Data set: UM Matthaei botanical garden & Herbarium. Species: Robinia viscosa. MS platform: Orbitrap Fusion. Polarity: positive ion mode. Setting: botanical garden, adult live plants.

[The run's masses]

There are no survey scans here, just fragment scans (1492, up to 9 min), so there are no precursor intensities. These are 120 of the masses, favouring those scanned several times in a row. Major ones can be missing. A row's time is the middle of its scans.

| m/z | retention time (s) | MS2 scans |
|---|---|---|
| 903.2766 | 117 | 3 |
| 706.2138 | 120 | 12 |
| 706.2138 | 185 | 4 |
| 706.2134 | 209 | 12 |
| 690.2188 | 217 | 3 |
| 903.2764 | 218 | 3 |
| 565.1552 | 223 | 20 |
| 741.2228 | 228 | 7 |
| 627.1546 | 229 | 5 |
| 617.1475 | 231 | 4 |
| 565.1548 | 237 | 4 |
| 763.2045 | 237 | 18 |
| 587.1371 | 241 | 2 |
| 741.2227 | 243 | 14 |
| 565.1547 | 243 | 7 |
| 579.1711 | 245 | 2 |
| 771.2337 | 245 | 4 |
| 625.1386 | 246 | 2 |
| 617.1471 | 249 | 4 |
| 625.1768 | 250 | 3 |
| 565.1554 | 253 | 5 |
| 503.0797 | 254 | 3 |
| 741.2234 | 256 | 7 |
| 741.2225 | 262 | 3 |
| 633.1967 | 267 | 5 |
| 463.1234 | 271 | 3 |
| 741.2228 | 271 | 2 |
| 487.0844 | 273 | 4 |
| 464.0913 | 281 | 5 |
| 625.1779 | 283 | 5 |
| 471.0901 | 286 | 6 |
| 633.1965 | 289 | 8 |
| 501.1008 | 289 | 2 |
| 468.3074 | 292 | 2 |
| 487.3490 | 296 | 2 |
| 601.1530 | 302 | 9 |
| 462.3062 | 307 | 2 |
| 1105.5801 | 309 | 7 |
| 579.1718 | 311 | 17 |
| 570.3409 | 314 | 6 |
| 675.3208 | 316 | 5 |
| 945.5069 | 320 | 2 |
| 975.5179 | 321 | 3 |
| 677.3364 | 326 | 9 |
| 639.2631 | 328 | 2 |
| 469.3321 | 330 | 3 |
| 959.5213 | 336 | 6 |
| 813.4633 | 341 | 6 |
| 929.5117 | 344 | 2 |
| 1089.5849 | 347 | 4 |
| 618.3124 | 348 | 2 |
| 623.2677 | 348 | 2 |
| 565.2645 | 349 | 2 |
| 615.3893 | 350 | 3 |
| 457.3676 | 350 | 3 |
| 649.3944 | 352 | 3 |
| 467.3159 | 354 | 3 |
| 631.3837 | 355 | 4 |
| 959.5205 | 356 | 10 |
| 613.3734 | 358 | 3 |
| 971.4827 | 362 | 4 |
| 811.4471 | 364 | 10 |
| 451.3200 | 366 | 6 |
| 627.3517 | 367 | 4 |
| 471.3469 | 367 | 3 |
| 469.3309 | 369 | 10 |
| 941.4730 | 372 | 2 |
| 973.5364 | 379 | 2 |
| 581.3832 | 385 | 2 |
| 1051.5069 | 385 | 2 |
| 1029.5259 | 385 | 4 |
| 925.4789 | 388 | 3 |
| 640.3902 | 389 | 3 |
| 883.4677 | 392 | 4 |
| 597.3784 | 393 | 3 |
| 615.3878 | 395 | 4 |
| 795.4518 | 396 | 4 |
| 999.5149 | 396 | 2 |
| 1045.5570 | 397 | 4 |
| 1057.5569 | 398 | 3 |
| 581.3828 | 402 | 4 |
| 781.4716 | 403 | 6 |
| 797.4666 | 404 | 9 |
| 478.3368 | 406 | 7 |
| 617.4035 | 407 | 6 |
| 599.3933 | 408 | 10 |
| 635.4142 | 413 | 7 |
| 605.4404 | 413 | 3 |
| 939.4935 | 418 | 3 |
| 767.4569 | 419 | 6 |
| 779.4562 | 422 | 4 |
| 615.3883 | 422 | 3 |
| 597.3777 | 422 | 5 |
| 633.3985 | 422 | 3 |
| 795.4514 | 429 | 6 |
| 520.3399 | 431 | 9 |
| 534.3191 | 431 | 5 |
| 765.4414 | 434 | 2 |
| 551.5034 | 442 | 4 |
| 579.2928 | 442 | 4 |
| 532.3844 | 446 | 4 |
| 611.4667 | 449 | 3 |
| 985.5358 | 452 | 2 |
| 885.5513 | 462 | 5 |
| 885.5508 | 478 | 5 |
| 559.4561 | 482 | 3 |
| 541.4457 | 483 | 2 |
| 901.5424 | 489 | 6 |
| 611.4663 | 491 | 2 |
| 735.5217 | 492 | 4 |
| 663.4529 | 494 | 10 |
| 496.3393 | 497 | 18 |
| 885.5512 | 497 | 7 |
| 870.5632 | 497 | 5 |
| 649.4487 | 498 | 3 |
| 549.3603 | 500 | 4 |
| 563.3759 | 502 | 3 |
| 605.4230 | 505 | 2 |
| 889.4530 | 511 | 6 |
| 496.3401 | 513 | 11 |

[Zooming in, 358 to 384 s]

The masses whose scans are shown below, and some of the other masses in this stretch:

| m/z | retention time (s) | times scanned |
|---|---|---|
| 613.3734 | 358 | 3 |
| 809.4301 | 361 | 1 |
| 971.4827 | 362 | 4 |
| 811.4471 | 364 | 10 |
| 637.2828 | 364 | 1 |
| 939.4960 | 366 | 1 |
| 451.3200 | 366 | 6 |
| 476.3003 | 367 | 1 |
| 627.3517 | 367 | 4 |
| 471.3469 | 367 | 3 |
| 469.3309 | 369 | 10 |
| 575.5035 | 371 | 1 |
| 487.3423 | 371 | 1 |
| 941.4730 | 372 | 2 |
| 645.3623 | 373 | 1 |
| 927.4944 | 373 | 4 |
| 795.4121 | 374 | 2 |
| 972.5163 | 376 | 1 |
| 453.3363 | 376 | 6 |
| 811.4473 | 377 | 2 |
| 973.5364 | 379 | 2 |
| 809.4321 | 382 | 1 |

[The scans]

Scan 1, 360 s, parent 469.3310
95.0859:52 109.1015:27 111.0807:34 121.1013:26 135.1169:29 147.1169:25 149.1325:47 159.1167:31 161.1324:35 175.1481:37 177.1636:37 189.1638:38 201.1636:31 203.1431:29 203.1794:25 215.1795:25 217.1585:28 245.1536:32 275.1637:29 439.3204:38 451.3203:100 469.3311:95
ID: The ion is C30H45O4+. Likely class: Prenol lipids. Possibly formed in the source.
Peaks:
m/z 95.0859 C7H11+
m/z 109.1015 C8H13+
m/z 111.0807 C7H11O+
m/z 121.1013 C9H13+
m/z 135.1169 C10H15+
m/z 147.1169 C11H15+
m/z 149.1325 C11H17+
m/z 159.1167 C12H15+
m/z 161.1324 C12H17+
m/z 175.1481 C13H19+
m/z 177.1636 C13H21+
m/z 189.1638 C14H21+
m/z 201.1636 C15H21+
m/z 203.1431 C14H19O+
m/z 203.1794 C15H23+
m/z 215.1795 C16H23+
m/z 217.1585 C15H21O+
m/z 245.1536 C16H21O2+
m/z 275.1637 C17H23O3+
m/z 439.3204 C29H43O3+ (CH2O lost)
m/z 451.3203 C30H43O3+ (H2O lost)
m/z 469.3311 C30H45O4+ precursor

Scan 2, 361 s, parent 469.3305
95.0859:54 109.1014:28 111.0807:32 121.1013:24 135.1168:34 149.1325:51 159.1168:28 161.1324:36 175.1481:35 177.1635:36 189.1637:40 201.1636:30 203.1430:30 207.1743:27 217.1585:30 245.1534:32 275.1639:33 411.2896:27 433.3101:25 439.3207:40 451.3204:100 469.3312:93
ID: The ion is C30H45O4+. Likely class: Prenol lipids. Possibly formed in the source.
Peaks:
m/z 95.0859 C7H11+
m/z 109.1014 C8H13+
m/z 111.0807 C7H11O+
m/z 121.1013 C9H13+
m/z 135.1168 C10H15+
m/z 149.1325 C11H17+
m/z 159.1168 C12H15+
m/z 161.1324 C12H17+
m/z 175.1481 C13H19+
m/z 177.1635 C13H21+
m/z 189.1637 C14H21+
m/z 201.1636 C15H21+
m/z 203.1430 C14H19O+
m/z 207.1743 C14H23O+
m/z 217.1585 C15H21O+
m/z 245.1534 C16H21O2+
m/z 275.1639 C17H23O3+
m/z 411.2896 C27H39O3+ (C3H6O lost)
m/z 433.3101 C30H41O2+ (2 H2O lost)
m/z 439.3207 C29H43O3+ (CH2O lost)
m/z 451.3204 C30H43O3+ (H2O lost)
m/z 469.3312 C30H45O4+ precursor

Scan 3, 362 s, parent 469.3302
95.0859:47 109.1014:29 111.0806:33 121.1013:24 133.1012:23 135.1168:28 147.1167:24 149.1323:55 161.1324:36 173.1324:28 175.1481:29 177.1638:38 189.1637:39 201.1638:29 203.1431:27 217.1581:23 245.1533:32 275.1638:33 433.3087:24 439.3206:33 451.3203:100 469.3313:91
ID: The ion is C30H45O4+. Likely class: Prenol lipids. Possibly formed in the source.
Peaks:
m/z 95.0859 C7H11+
m/z 109.1014 C8H13+
m/z 111.0806 C7H11O+
m/z 121.1013 C9H13+
m/z 133.1012 C10H13+
m/z 135.1168 C10H15+
m/z 147.1167 C11H15+
m/z 149.1323 C11H17+
m/z 161.1324 C12H17+
m/z 173.1324 C13H17+
m/z 175.1481 C13H19+
m/z 177.1638 C13H21+
m/z 189.1637 C14H21+
m/z 201.1638 C15H21+
m/z 203.1431 C14H19O+
m/z 217.1581 C15H21O+
m/z 245.1533 C16H21O2+
m/z 275.1638 C17H23O3+
m/z 433.3087 C30H41O2+ (2 H2O lost)
m/z 439.3206 C29H43O3+ (CH2O lost)
m/z 451.3203 C30H43O3+ (H2O lost)
m/z 469.3313 C30H45O4+ precursor

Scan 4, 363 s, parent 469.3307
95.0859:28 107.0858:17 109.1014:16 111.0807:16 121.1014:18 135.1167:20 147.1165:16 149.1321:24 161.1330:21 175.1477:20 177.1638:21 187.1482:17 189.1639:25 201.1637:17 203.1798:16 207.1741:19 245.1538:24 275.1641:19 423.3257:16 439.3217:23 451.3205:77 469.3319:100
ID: The ion is C30H45O4+. Likely class: Prenol lipids. Possibly formed in the source.
Peaks:
m/z 95.0859 C7H11+
m/z 107.0858 C8H11+
m/z 109.1014 C8H13+
m/z 111.0807 C7H11O+
m/z 121.1014 C9H13+
m/z 135.1167 C10H15+
m/z 147.1165 C11H15+
m/z 149.1321 C11H17+
m/z 161.1330 C12H17+
m/z 175.1477 C13H19+
m/z 177.1638 C13H21+
m/z 187.1482 C14H19+
m/z 189.1639 C14H21+
m/z 201.1637 C15H21+
m/z 203.1798 C15H23+
m/z 207.1741 C14H23O+
m/z 245.1538 C16H21O2+
m/z 275.1641 C17H23O3+
m/z 423.3257 C29H43O2+ (CH2O2 lost)
m/z 439.3217 C29H43O3+ (CH2O lost)
m/z 451.3205 C30H43O3+ (H2O lost)
m/z 469.3319 C30H45O4+ precursor

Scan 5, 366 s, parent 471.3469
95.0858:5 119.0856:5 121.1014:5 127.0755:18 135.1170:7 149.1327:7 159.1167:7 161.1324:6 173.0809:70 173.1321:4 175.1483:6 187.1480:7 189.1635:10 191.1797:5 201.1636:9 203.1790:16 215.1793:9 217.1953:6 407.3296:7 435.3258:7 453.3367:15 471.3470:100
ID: The ion is C30H47O4+.
Peaks:
m/z 95.0858 C7H11+
m/z 119.0856 C9H11+
m/z 121.1014 C9H13+
m/z 127.0755 C7H11O2+
m/z 135.1170 C10H15+
m/z 149.1327 C11H17+
m/z 159.1167 C12H15+
m/z 161.1324 C12H17+
m/z 173.0809 C8H13O4+
m/z 173.1321 C13H17+
m/z 175.1483 C13H19+
m/z 187.1480 C14H19+
m/z 189.1635 C14H21+
m/z 191.1797 C14H23+
m/z 201.1636 C15H21+
m/z 203.1790 C15H23+
m/z 215.1793 C16H23+
m/z 217.1953 C16H25+
m/z 407.3296 C29H43O+ (CH2O2 + H2O lost)
m/z 435.3258 C30H43O2+ (2 H2O lost)
m/z 453.3367 C30H45O3+ (H2O lost)
m/z 471.3470 C30H47O4+ precursor

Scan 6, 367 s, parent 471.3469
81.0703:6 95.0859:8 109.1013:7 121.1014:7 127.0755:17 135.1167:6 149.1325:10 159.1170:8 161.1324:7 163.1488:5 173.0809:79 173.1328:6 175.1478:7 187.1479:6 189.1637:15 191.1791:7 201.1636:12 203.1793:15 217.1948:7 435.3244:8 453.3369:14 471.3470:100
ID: The ion is C30H47O4+.
Peaks:
m/z 81.0703 C6H9+
m/z 95.0859 C7H11+
m/z 109.1013 C8H13+
m/z 121.1014 C9H13+
m/z 127.0755 C7H11O2+
m/z 135.1167 C10H15+
m/z 149.1325 C11H17+
m/z 159.1170 C12H15+
m/z 161.1324 C12H17+
m/z 163.1488 C12H19+
m/z 173.0809 C8H13O4+
m/z 173.1328 C13H17+
m/z 175.1478 C13H19+
m/z 187.1479 C14H19+
m/z 189.1637 C14H21+
m/z 191.1791 C14H23+
m/z 201.1636 C15H21+
m/z 203.1793 C15H23+
m/z 217.1948 C16H25+
m/z 435.3244 C30H43O2+ (2 H2O lost)
m/z 453.3369 C30H45O3+ (H2O lost)
m/z 471.3470 C30H47O4+ precursor

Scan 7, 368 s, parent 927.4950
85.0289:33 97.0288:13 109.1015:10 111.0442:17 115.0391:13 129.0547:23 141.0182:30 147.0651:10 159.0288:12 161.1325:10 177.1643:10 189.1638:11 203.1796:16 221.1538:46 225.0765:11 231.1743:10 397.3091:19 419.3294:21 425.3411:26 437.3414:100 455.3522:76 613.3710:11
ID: Likely formula C47H74O18 ([M+H]+, ion C47H75O18+).
Peaks:
m/z 85.0289 C4H5O2+
m/z 97.0288 C5H5O2+
m/z 109.1015 C8H13+
m/z 111.0442 C6H7O2+
m/z 115.0391 C5H7O3+
m/z 129.0547 C6H9O3+
m/z 141.0182 C6H5O4+
m/z 147.0651 C6H11O4+
m/z 159.0288 C6H7O5+
m/z 161.1325 C12H17+
m/z 177.1643 C13H21+
m/z 189.1638 C14H21+
m/z 203.1796 C15H23+
m/z 221.1538 C14H21O2+
m/z 225.0765 C11H13O5+
m/z 231.1743 C16H23O+
m/z 397.3091 C27H41O2+
m/z 419.3294 C30H43O+
m/z 425.3411 C29H45O2+
m/z 437.3414 C30H45O2+
m/z 455.3522 C30H47O3+
m/z 613.3710 C36H53O8+

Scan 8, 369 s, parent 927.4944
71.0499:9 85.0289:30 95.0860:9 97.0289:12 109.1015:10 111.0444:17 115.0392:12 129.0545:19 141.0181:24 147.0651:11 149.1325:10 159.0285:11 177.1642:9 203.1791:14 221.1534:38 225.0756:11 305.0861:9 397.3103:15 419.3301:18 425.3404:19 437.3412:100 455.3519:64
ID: Likely formula C47H74O18 ([M+H]+, ion C47H75O18+).
Peaks:
m/z 71.0499 C4H7O+
m/z 85.0289 C4H5O2+
m/z 95.0860 C7H11+
m/z 97.0289 C5H5O2+
m/z 109.1015 C8H13+
m/z 111.0444 C6H7O2+
m/z 115.0392 C5H7O3+
m/z 129.0545 C6H9O3+
m/z 141.0181 C6H5O4+
m/z 147.0651 C6H11O4+
m/z 149.1325 C11H17+
m/z 159.0285 C6H7O5+
m/z 177.1642 C13H21+
m/z 203.1791 C15H23+
m/z 221.1534 C14H21O2+
m/z 225.0756 C11H13O5+
m/z 305.0861 C12H17O9+
m/z 397.3103 C27H41O2+
m/z 419.3301 C30H43O+
m/z 425.3404 C29H45O2+
m/z 437.3412 C30H45O2+
m/z 455.3519 C30H47O3+

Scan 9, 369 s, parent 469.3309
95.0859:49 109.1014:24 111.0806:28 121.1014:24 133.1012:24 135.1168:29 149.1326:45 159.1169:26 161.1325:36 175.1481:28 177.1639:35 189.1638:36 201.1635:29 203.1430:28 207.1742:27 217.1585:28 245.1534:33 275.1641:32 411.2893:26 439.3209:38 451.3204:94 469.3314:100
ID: The ion is C30H45O4+. Possibly formed in the source.
Peaks:
m/z 95.0859 C7H11+
m/z 109.1014 C8H13+
m/z 111.0806 C7H11O+
m/z 121.1014 C9H13+
m/z 133.1012 C10H13+
m/z 135.1168 C10H15+
m/z 149.1326 C11H17+
m/z 159.1169 C12H15+
m/z 161.1325 C12H17+
m/z 175.1481 C13H19+
m/z 177.1639 C13H21+
m/z 189.1638 C14H21+
m/z 201.1635 C15H21+
m/z 203.1430 C14H19O+
m/z 207.1742 C14H23O+
m/z 217.1585 C15H21O+
m/z 245.1534 C16H21O2+
m/z 275.1641 C17H23O3+
m/z 411.2893 C27H39O3+ (C3H6O lost)
m/z 439.3209 C29H43O3+ (CH2O lost)
m/z 451.3204 C30H43O3+ (H2O lost)
m/z 469.3314 C30H45O4+ precursor

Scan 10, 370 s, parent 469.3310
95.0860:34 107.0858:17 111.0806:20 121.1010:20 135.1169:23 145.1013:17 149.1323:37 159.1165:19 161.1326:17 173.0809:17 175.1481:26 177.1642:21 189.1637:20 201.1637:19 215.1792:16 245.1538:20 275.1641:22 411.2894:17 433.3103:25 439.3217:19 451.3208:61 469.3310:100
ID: Level 3: related to the [M+H-H2O]+ ion of Asiatic Acid, CC1CCC2(C(=O)O)CCC3(C)C(=CCC4C5(C)CC(O)C(O)C(C)(CO)C5CCC43C)C2C1C, with -H2 (-2.0157 Da). That gives C30H45O4+. Treat the relationship as a lead only.
Peaks:
m/z 95.0860 C7H11+
m/z 107.0858 C8H11+
m/z 121.1010 C9H13+
m/z 135.1169 C10H15+
m/z 145.1013 C11H13+
m/z 149.1323 C11H17+
m/z 159.1165 C12H15+
m/z 161.1326 C12H17+
m/z 175.1481 C13H19+
m/z 177.1642 C13H21+
m/z 189.1637 C14H21+
m/z 201.1637 C15H21+
m/z 215.1792 C16H23+
m/z 245.1538 C16H21O2+
m/z 433.3103 C30H41O2+ (2 H2O lost)
m/z 451.3208 C30H43O3+ (H2O lost)
m/z 469.3310 C30H45O4+ precursor

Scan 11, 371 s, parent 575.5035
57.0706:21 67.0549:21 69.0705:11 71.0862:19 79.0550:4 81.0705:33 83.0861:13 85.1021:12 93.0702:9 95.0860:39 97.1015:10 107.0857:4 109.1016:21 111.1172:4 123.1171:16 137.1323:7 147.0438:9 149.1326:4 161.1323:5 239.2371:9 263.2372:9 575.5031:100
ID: Likely formula C37H68O5 ([M+H-H2O]+, ion C37H67O4+). Likely class: Glycerolipids.
Peaks:
m/z 57.0706 C4H9+
m/z 67.0549 C5H7+
m/z 69.0705 C5H9+
m/z 71.0862 C5H11+
m/z 79.0550 C6H7+
m/z 81.0705 C6H9+
m/z 83.0861 C6H11+
m/z 85.1021 C6H13+
m/z 93.0702 C7H9+
m/z 95.0860 C7H11+
m/z 97.1015 C7H13+
m/z 107.0857 C8H11+
m/z 109.1016 C8H13+
m/z 111.1172 C8H15+
m/z 123.1171 C9H15+
m/z 137.1323 C10H17+
m/z 147.0438 C9H7O2+
m/z 149.1326 C11H17+
m/z 161.1323 C12H17+
m/z 239.2371 C16H31O+
m/z 263.2372 C18H31O+
m/z 575.5031 C37H67O4+ precursor

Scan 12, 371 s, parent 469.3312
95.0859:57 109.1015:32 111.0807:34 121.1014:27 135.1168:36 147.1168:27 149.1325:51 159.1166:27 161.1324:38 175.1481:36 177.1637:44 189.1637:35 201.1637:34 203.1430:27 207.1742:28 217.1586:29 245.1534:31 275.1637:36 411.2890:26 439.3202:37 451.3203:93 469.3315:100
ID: The ion is C30H45O4+. Likely class: Prenol lipids. Possibly formed in the source.
Peaks:
m/z 95.0859 C7H11+
m/z 109.1015 C8H13+
m/z 111.0807 C7H11O+
m/z 121.1014 C9H13+
m/z 135.1168 C10H15+
m/z 147.1168 C11H15+
m/z 149.1325 C11H17+
m/z 159.1166 C12H15+
m/z 161.1324 C12H17+
m/z 175.1481 C13H19+
m/z 177.1637 C13H21+
m/z 189.1637 C14H21+
m/z 201.1637 C15H21+
m/z 203.1430 C14H19O+
m/z 207.1742 C14H23O+
m/z 217.1586 C15H21O+
m/z 245.1534 C16H21O2+
m/z 275.1637 C17H23O3+
m/z 411.2890 C27H39O3+ (C3H6O lost)
m/z 439.3202 C29H43O3+ (CH2O lost)
m/z 451.3203 C30H43O3+ (H2O lost)
m/z 469.3315 C30H45O4+ precursor

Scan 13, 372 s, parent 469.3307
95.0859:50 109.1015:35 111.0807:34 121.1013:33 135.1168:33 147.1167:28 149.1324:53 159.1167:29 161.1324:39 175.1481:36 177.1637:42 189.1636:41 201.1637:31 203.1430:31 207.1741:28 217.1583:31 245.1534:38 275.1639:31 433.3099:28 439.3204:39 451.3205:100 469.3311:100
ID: The ion is C30H45O4+. Likely class: Prenol lipids. Possibly formed in the source.
Peaks:
m/z 95.0859 C7H11+
m/z 109.1015 C8H13+
m/z 111.0807 C7H11O+
m/z 121.1013 C9H13+
m/z 135.1168 C10H15+
m/z 147.1167 C11H15+
m/z 149.1324 C11H17+
m/z 159.1167 C12H15+
m/z 161.1324 C12H17+
m/z 175.1481 C13H19+
m/z 177.1637 C13H21+
m/z 189.1636 C14H21+
m/z 201.1637 C15H21+
m/z 203.1430 C14H19O+
m/z 207.1741 C14H23O+
m/z 217.1583 C15H21O+
m/z 245.1534 C16H21O2+
m/z 275.1639 C17H23O3+
m/z 433.3099 C30H41O2+ (2 H2O lost)
m/z 439.3204 C29H43O3+ (CH2O lost)
m/z 451.3205 C30H43O3+ (H2O lost)
m/z 469.3311 C30H45O4+ precursor

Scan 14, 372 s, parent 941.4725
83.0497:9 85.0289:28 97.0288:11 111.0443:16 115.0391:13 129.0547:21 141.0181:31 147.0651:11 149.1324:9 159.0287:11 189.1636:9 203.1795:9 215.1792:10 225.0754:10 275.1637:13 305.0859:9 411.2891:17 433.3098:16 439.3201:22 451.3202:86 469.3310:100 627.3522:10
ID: [M+H]+ of C47H72O19; a weak lead is Melilotussaponin O2, CC1OC(OC2C(OC3C(OC4CCC5(C)C(CCC6(C)C5CC=C5C7CC(C)(C(=O)O)CC(=O)C7(C)CCC56C)C4(C)CO)OC(C(=O)O)C(O)C3O)OCC(O)C2O)C(O)C(O)C1O or something close to it.
Peaks:
m/z 83.0497 C5H7O+
m/z 85.0289 C4H5O2+
m/z 97.0288 C5H5O2+
m/z 111.0443 C6H7O2+
m/z 115.0391 C5H7O3+
m/z 129.0547 C6H9O3+
m/z 141.0181 C6H5O4+
m/z 147.0651 C6H11O4+
m/z 149.1324 C11H17+
m/z 159.0287 C6H7O5+
m/z 189.1636 C14H21+
m/z 203.1795 C15H23+
m/z 215.1792 C16H23+
m/z 225.0754 C11H13O5+
m/z 275.1637 C17H23O3+
m/z 305.0859 C12H17O9+
m/z 411.2891 C27H39O3+
m/z 433.3098 C30H41O2+
m/z 439.3201 C29H43O3+
m/z 451.3202 C30H43O3+
m/z 469.3310 C30H45O4+
m/z 627.3522 C36H51O9+
Candidates for C47H72O19 [M+H]+, with the chance of each:
Melilotussaponin O2, CC1OC(OC2C(OC3C(OC4CCC5(C)C(CCC6(C)C5CC=C5C7CC(C)(C(=O)O)CC(=O)C7(C)CCC56C)C4(C)CO)OC(C(=O)O)C(O)C3O)OCC(O)C2O)C(O)C(O)C1O, p=0.24
not listed, p=0.76

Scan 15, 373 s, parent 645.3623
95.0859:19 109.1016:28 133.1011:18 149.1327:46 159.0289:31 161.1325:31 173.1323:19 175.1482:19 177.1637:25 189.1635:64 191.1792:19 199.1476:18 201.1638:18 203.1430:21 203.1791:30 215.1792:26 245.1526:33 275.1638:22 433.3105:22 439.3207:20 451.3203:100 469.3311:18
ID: The ion is C36H53O10+.
Peaks:
m/z 95.0859 C7H11+
m/z 109.1016 C8H13+
m/z 133.1011 C10H13+
m/z 149.1327 C11H17+
m/z 159.0289 C6H7O5+
m/z 161.1325 C12H17+
m/z 173.1323 C13H17+
m/z 175.1482 C13H19+
m/z 177.1637 C13H21+
m/z 189.1635 C14H21+
m/z 191.1792 C14H23+
m/z 199.1476 C15H19+
m/z 201.1638 C15H21+
m/z 203.1430 C14H19O+
m/z 203.1791 C15H23+
m/z 215.1792 C16H23+
m/z 245.1526 C16H21O2+
m/z 275.1638 C17H23O3+
m/z 433.3105 C30H41O2+
m/z 439.3207 C29H43O3+
m/z 451.3203 C30H43O3+
m/z 469.3311 C30H45O4+

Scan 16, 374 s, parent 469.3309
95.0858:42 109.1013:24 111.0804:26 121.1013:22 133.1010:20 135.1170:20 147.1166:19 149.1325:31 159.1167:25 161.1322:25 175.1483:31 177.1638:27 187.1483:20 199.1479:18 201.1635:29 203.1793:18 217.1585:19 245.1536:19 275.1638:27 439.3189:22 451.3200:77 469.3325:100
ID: The ion is C30H45O4+. Likely class: Prenol lipids. Possibly formed in the source.
Peaks:
m/z 95.0858 C7H11+
m/z 109.1013 C8H13+
m/z 111.0804 C7H11O+
m/z 121.1013 C9H13+
m/z 133.1010 C10H13+
m/z 135.1170 C10H15+
m/z 147.1166 C11H15+
m/z 149.1325 C11H17+
m/z 159.1167 C12H15+
m/z 161.1322 C12H17+
m/z 175.1483 C13H19+
m/z 177.1638 C13H21+
m/z 187.1483 C14H19+
m/z 199.1479 C15H19+
m/z 201.1635 C15H21+
m/z 203.1793 C15H23+
m/z 217.1585 C15H21O+
m/z 245.1536 C16H21O2+
m/z 275.1638 C17H23O3+
m/z 439.3189 C29H43O3+ (CH2O lost)
m/z 451.3200 C30H43O3+ (H2O lost)
m/z 469.3325 C30H45O4+ precursor

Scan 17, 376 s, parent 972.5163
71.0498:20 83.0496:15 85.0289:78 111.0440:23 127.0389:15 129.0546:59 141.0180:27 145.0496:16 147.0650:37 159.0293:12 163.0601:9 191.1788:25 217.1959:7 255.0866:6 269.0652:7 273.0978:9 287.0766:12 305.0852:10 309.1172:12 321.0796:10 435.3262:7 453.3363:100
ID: [M+NH4]+ of C48H74O19; a weak lead is CC1OC(OC2C(OC3C(OC4CCC5(C)C(CCC6(C)C5CC=C5C7CC(C)(C(=O)O)CC(=O)C7(C)CCC56C)C4(C)C)OC(C(=O)O)C(O)C3O)OC(CO)C(O)C2O)C(O)C(O)C1O or something close to it. This ion alone may not settle the call.
Peaks:
m/z 71.0498 C4H7O+
m/z 83.0496 C5H7O+
m/z 85.0289 C4H5O2+
m/z 111.0440 C6H7O2+
m/z 127.0389 C6H7O3+
m/z 129.0546 C6H9O3+
m/z 141.0180 C6H5O4+
m/z 145.0496 C6H9O4+
m/z 147.0650 C6H11O4+
m/z 159.0293 C6H7O5+
m/z 163.0601 C6H11O5+
m/z 191.1788 C14H23+
m/z 217.1959 C16H25+
m/z 255.0866 C12H15O6+
m/z 269.0652 C12H13O7+
m/z 273.0978 C12H17O7+
m/z 287.0766 C12H15O8+
m/z 309.1172 C12H21O9+
m/z 435.3262 C30H43O2+
m/z 453.3363 C30H45O3+

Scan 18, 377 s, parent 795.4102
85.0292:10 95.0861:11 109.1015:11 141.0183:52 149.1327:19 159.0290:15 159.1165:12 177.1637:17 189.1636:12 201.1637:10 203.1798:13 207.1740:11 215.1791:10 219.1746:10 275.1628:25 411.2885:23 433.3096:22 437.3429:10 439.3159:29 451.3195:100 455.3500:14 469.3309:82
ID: Likely formula C41H62O15 ([M+H]+, ion C41H63O15+).
Peaks:
m/z 85.0292 C4H5O2+
m/z 95.0861 C7H11+
m/z 109.1015 C8H13+
m/z 141.0183 C6H5O4+
m/z 149.1327 C11H17+
m/z 159.0290 C6H7O5+
m/z 159.1165 C12H15+
m/z 177.1637 C13H21+
m/z 189.1636 C14H21+
m/z 201.1637 C15H21+
m/z 203.1798 C15H23+
m/z 207.1740 C14H23O+
m/z 215.1791 C16H23+
m/z 219.1746 C15H23O+
m/z 411.2885 C27H39O3+
m/z 433.3096 C30H41O2+
m/z 437.3429 C30H45O2+
m/z 451.3195 C30H43O3+
m/z 455.3500 C30H47O3+
m/z 469.3309 C30H45O4+
Candidates for C41H62O15 [M+H]+, with the chance of each:
Cloversaponin V, CC1(C(=O)O)CC(=O)C2(C)CCC3(C)C(=CCC4C5(C)CCC(OC6OC(C(=O)O)C(O)C(O)C6OC6OCC(O)C(O)C6O)C(C)(CO)C5CCC43C)C2C1, p=0.18
not listed, p=0.82

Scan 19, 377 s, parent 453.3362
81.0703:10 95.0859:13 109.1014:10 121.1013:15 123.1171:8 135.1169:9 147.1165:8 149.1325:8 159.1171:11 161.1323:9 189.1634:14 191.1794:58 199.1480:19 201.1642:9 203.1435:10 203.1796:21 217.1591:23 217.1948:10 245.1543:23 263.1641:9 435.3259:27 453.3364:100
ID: The ion is C30H45O3+.
Peaks:
m/z 81.0703 C6H9+
m/z 95.0859 C7H11+
m/z 109.1014 C8H13+
m/z 121.1013 C9H13+
m/z 123.1171 C9H15+
m/z 135.1169 C10H15+
m/z 147.1165 C11H15+
m/z 149.1325 C11H17+
m/z 159.1171 C12H15+
m/z 161.1323 C12H17+
m/z 189.1634 C14H21+
m/z 191.1794 C14H23+
m/z 199.1480 C15H19+
m/z 201.1642 C15H21+
m/z 203.1435 C14H19O+
m/z 203.1796 C15H23+
m/z 217.1591 C15H21O+
m/z 217.1948 C16H25+
m/z 245.1543 C16H21O2+
m/z 263.1641 C16H23O3+
m/z 435.3259 C30H43O2+ (H2O lost)
m/z 453.3364 C30H45O3+ precursor

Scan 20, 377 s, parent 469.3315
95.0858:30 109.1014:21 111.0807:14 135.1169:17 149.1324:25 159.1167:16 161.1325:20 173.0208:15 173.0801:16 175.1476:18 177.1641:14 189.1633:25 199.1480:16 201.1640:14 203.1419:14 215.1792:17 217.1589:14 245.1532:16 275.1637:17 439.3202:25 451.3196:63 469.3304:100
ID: The ion is C30H45O4+. Possibly formed in the source.
Peaks:
m/z 95.0858 C7H11+
m/z 109.1014 C8H13+
m/z 111.0807 C7H11O+
m/z 135.1169 C10H15+
m/z 149.1324 C11H17+
m/z 159.1167 C12H15+
m/z 161.1325 C12H17+
m/z 173.0801 C8H13O4+
m/z 175.1476 C13H19+
m/z 177.1641 C13H21+
m/z 189.1633 C14H21+
m/z 199.1480 C15H19+
m/z 201.1640 C15H21+
m/z 215.1792 C16H23+
m/z 217.1589 C15H21O+
m/z 245.1532 C16H21O2+
m/z 275.1637 C17H23O3+
m/z 439.3202 C29H43O3+ (CH2O lost)
m/z 451.3196 C30H43O3+ (H2O lost)
m/z 469.3304 C30H45O4+ precursor

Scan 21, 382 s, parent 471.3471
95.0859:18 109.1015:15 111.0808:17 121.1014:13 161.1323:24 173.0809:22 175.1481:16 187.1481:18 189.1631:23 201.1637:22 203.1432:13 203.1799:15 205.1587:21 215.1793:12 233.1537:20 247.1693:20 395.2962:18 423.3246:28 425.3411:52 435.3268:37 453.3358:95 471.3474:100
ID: The ion is C30H47O4+.
Peaks:
m/z 95.0859 C7H11+
m/z 109.1015 C8H13+
m/z 111.0808 C7H11O+
m/z 121.1014 C9H13+
m/z 161.1323 C12H17+
m/z 173.0809 C8H13O4+
m/z 175.1481 C13H19+
m/z 187.1481 C14H19+
m/z 189.1631 C14H21+
m/z 201.1637 C15H21+
m/z 203.1432 C14H19O+
m/z 203.1799 C15H23+
m/z 205.1587 C14H21O+
m/z 215.1793 C16H23+
m/z 233.1537 C15H21O2+
m/z 247.1693 C16H23O2+
m/z 395.2962 C27H39O2+ (C3H8O2 lost)
m/z 423.3246 C29H43O2+ (CH4O2 lost)
m/z 425.3411 C29H45O2+ (CH2O2 lost)
m/z 435.3268 C30H43O2+ (2 H2O lost)
m/z 453.3358 C30H45O3+ (H2O lost)
m/z 471.3474 C30H47O4+ precursor

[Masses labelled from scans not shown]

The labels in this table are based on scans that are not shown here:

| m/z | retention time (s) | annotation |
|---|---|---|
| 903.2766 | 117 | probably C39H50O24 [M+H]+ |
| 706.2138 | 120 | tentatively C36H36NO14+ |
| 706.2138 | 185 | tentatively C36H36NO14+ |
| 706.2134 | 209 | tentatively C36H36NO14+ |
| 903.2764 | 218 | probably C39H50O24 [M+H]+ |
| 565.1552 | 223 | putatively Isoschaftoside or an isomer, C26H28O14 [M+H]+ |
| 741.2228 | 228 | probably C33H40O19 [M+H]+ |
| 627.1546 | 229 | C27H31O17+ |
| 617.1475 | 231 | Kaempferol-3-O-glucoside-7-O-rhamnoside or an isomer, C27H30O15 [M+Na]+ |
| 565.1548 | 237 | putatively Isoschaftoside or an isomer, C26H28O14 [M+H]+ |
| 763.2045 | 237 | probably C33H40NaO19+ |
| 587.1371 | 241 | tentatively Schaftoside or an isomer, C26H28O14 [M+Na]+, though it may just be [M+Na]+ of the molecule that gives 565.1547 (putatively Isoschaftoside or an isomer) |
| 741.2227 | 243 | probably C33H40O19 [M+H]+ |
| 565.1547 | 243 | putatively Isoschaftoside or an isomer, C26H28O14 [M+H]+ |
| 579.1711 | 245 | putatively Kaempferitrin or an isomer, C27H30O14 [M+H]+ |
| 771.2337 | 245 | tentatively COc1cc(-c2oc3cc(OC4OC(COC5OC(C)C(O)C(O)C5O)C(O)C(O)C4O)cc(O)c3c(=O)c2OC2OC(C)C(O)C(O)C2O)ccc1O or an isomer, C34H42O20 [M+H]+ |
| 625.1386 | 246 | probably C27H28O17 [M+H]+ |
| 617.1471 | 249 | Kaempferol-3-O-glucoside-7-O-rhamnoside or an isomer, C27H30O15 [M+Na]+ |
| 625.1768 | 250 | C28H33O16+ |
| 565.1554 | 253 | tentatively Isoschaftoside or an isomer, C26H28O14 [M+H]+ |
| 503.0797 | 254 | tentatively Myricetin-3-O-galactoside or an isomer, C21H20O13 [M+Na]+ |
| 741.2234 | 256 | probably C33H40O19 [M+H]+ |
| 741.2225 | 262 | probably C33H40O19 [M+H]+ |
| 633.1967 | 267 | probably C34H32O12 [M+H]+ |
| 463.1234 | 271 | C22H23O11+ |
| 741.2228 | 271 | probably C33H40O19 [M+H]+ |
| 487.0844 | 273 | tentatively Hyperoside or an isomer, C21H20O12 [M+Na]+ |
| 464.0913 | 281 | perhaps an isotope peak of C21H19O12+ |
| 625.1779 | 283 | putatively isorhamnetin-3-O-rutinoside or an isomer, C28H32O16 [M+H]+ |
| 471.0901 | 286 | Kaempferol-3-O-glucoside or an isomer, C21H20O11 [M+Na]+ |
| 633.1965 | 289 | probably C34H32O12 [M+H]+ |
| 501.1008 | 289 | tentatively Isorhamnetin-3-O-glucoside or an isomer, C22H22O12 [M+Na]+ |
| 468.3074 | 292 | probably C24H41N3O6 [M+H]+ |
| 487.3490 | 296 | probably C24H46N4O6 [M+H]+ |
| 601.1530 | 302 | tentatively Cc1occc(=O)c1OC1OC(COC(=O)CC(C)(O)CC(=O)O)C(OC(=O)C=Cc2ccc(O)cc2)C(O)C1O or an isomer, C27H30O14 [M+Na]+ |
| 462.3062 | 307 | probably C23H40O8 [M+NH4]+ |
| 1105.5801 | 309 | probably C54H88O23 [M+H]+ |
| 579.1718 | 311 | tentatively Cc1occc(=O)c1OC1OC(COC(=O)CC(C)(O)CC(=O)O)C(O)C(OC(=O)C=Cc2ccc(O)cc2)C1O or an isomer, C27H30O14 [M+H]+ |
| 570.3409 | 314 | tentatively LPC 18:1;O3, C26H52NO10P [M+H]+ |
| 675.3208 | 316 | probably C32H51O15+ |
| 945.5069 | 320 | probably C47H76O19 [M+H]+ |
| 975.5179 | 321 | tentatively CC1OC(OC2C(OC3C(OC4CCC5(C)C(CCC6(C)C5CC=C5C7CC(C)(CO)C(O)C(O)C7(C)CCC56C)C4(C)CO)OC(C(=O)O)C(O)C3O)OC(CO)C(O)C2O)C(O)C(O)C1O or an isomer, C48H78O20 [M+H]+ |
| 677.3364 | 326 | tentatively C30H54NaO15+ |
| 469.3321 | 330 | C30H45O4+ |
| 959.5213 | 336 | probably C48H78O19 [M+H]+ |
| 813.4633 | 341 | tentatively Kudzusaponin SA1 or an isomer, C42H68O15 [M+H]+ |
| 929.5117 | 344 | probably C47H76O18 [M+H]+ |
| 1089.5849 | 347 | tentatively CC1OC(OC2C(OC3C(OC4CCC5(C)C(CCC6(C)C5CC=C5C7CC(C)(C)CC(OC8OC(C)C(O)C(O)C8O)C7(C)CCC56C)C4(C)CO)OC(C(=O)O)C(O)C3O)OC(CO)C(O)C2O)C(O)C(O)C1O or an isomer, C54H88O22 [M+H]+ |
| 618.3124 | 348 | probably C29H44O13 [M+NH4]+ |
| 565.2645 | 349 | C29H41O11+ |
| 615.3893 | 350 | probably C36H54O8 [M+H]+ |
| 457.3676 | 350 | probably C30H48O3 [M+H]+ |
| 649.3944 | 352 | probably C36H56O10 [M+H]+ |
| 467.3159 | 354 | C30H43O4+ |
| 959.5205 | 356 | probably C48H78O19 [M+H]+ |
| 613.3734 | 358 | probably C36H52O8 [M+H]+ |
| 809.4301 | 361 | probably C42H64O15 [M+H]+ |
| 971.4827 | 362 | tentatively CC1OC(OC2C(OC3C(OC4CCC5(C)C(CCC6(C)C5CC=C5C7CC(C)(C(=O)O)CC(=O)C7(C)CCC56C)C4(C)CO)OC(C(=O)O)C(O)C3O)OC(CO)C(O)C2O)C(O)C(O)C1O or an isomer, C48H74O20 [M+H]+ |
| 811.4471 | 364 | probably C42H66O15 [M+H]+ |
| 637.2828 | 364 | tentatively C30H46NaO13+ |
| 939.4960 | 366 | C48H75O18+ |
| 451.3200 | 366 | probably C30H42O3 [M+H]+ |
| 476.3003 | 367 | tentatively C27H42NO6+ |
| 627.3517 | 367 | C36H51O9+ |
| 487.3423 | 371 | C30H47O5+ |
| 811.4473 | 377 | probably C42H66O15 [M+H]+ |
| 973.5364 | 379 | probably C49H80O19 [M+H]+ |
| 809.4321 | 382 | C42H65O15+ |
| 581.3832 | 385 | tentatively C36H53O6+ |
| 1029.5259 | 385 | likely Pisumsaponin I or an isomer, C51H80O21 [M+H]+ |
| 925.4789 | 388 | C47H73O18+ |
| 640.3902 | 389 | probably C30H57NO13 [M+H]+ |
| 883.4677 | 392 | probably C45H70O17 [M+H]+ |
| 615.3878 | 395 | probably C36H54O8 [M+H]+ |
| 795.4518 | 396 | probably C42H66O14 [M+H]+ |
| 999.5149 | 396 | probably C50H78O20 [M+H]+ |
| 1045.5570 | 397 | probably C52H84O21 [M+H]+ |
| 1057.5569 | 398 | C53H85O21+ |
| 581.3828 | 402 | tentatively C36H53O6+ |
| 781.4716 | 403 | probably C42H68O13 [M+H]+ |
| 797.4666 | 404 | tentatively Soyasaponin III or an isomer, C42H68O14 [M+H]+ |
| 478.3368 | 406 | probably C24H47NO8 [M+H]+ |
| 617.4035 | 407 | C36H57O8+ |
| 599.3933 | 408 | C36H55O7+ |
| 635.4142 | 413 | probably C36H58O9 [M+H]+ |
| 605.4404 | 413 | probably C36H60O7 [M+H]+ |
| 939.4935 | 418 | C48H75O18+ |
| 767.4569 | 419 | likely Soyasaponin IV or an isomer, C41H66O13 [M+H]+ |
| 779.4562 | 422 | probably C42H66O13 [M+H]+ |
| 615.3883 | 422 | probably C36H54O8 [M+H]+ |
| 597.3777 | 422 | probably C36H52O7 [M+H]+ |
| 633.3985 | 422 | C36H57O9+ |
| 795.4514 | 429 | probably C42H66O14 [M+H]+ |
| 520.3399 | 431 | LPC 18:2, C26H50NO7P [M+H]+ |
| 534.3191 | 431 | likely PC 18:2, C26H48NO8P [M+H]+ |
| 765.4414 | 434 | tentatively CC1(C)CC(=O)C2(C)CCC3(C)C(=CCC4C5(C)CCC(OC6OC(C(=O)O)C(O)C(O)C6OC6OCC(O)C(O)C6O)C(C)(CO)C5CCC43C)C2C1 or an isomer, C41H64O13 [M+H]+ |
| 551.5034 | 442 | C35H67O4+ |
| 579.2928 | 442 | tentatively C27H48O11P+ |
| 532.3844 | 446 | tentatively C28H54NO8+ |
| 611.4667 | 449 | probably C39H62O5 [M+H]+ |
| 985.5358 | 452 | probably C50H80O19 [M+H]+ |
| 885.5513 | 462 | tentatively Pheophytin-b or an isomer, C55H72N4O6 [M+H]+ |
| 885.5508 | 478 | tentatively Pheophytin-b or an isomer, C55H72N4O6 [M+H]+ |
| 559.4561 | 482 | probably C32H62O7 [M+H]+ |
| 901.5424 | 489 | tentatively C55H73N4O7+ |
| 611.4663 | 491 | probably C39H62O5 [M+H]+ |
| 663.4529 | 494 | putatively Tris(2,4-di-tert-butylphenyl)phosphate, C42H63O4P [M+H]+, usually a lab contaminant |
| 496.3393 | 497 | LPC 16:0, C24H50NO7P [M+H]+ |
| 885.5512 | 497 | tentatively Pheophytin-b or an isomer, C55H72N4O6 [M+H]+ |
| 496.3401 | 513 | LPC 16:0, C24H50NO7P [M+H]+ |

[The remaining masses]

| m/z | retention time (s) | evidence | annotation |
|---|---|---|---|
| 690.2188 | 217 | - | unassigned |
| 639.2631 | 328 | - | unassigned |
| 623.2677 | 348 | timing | probably [M+Na]+ of the molecule that gives 618.3124 (C29H44O13) |
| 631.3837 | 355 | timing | probably [M+H-H2O]+ of the molecule that gives 649.3944 (C36H56O10) |
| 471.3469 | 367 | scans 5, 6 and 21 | C30H47O4+ |
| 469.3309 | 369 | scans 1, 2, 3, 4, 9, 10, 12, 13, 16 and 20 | C30H45O4+ |
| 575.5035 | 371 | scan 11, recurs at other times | probably C37H68O5 [M+H-H2O]+ (perhaps background, or a peak's tail) |
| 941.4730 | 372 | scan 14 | tentatively Melilotussaponin O2 or an isomer, C47H72O19 [M+H]+ |
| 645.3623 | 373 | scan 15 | C36H53O10+ |
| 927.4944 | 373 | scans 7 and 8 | probably C47H74O18 [M+H]+ |
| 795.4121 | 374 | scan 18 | probably C41H62O15 [M+H]+ |
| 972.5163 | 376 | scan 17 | tentatively CC1OC(OC2C(OC3C(OC4CCC5(C)C(CCC6(C)C5CC=C5C7CC(C)(C(=O)O)CC(=O)C7(C)CCC56C)C4(C)C)OC(C(=O)O)C(O)C3O)OC(CO)C(O)C2O)C(O)C(O)C1O or an isomer, C48H74O19 [M+NH4]+ |
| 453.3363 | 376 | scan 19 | C30H45O3+ |
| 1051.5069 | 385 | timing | probably [M+Na]+ of the molecule that gives 1029.5259 (likely Pisumsaponin I or an isomer) |
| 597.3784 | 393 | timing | probably [M+H-H2O]+ of the molecule that gives 615.3878 (C36H54O8) |
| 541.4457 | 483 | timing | probably [M+H-H2O]+ of the molecule that gives 559.4561 (C32H62O7) |
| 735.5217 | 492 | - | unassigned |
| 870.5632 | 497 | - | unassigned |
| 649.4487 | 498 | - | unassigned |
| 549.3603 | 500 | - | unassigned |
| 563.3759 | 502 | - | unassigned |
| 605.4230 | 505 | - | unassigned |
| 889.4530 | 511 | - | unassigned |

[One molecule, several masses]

- At 348 s, 2 masses probably come from one molecule, C29H44O13: 618.3124 [M+NH4]+ and 623.2677 [M+Na]+.
- At 352 s, 2 masses probably come from one molecule, C36H56O10: 649.3944 [M+H]+ and 631.3837 [M+H-H2O]+.
- At 385 s, 2 masses probably come from one molecule, likely Pisumsaponin I or an isomer (C51H80O21): 1029.5259 [M+H]+ and 1051.5069 [M+Na]+.
- At 395 s, 2 masses probably come from one molecule, C36H54O8: 615.3878 [M+H]+ and 597.3784 [M+H-H2O]+.
- At 482 s, 2 masses probably come from one molecule, C32H62O7: 559.4561 [M+H]+ and 541.4457 [M+H-H2O]+.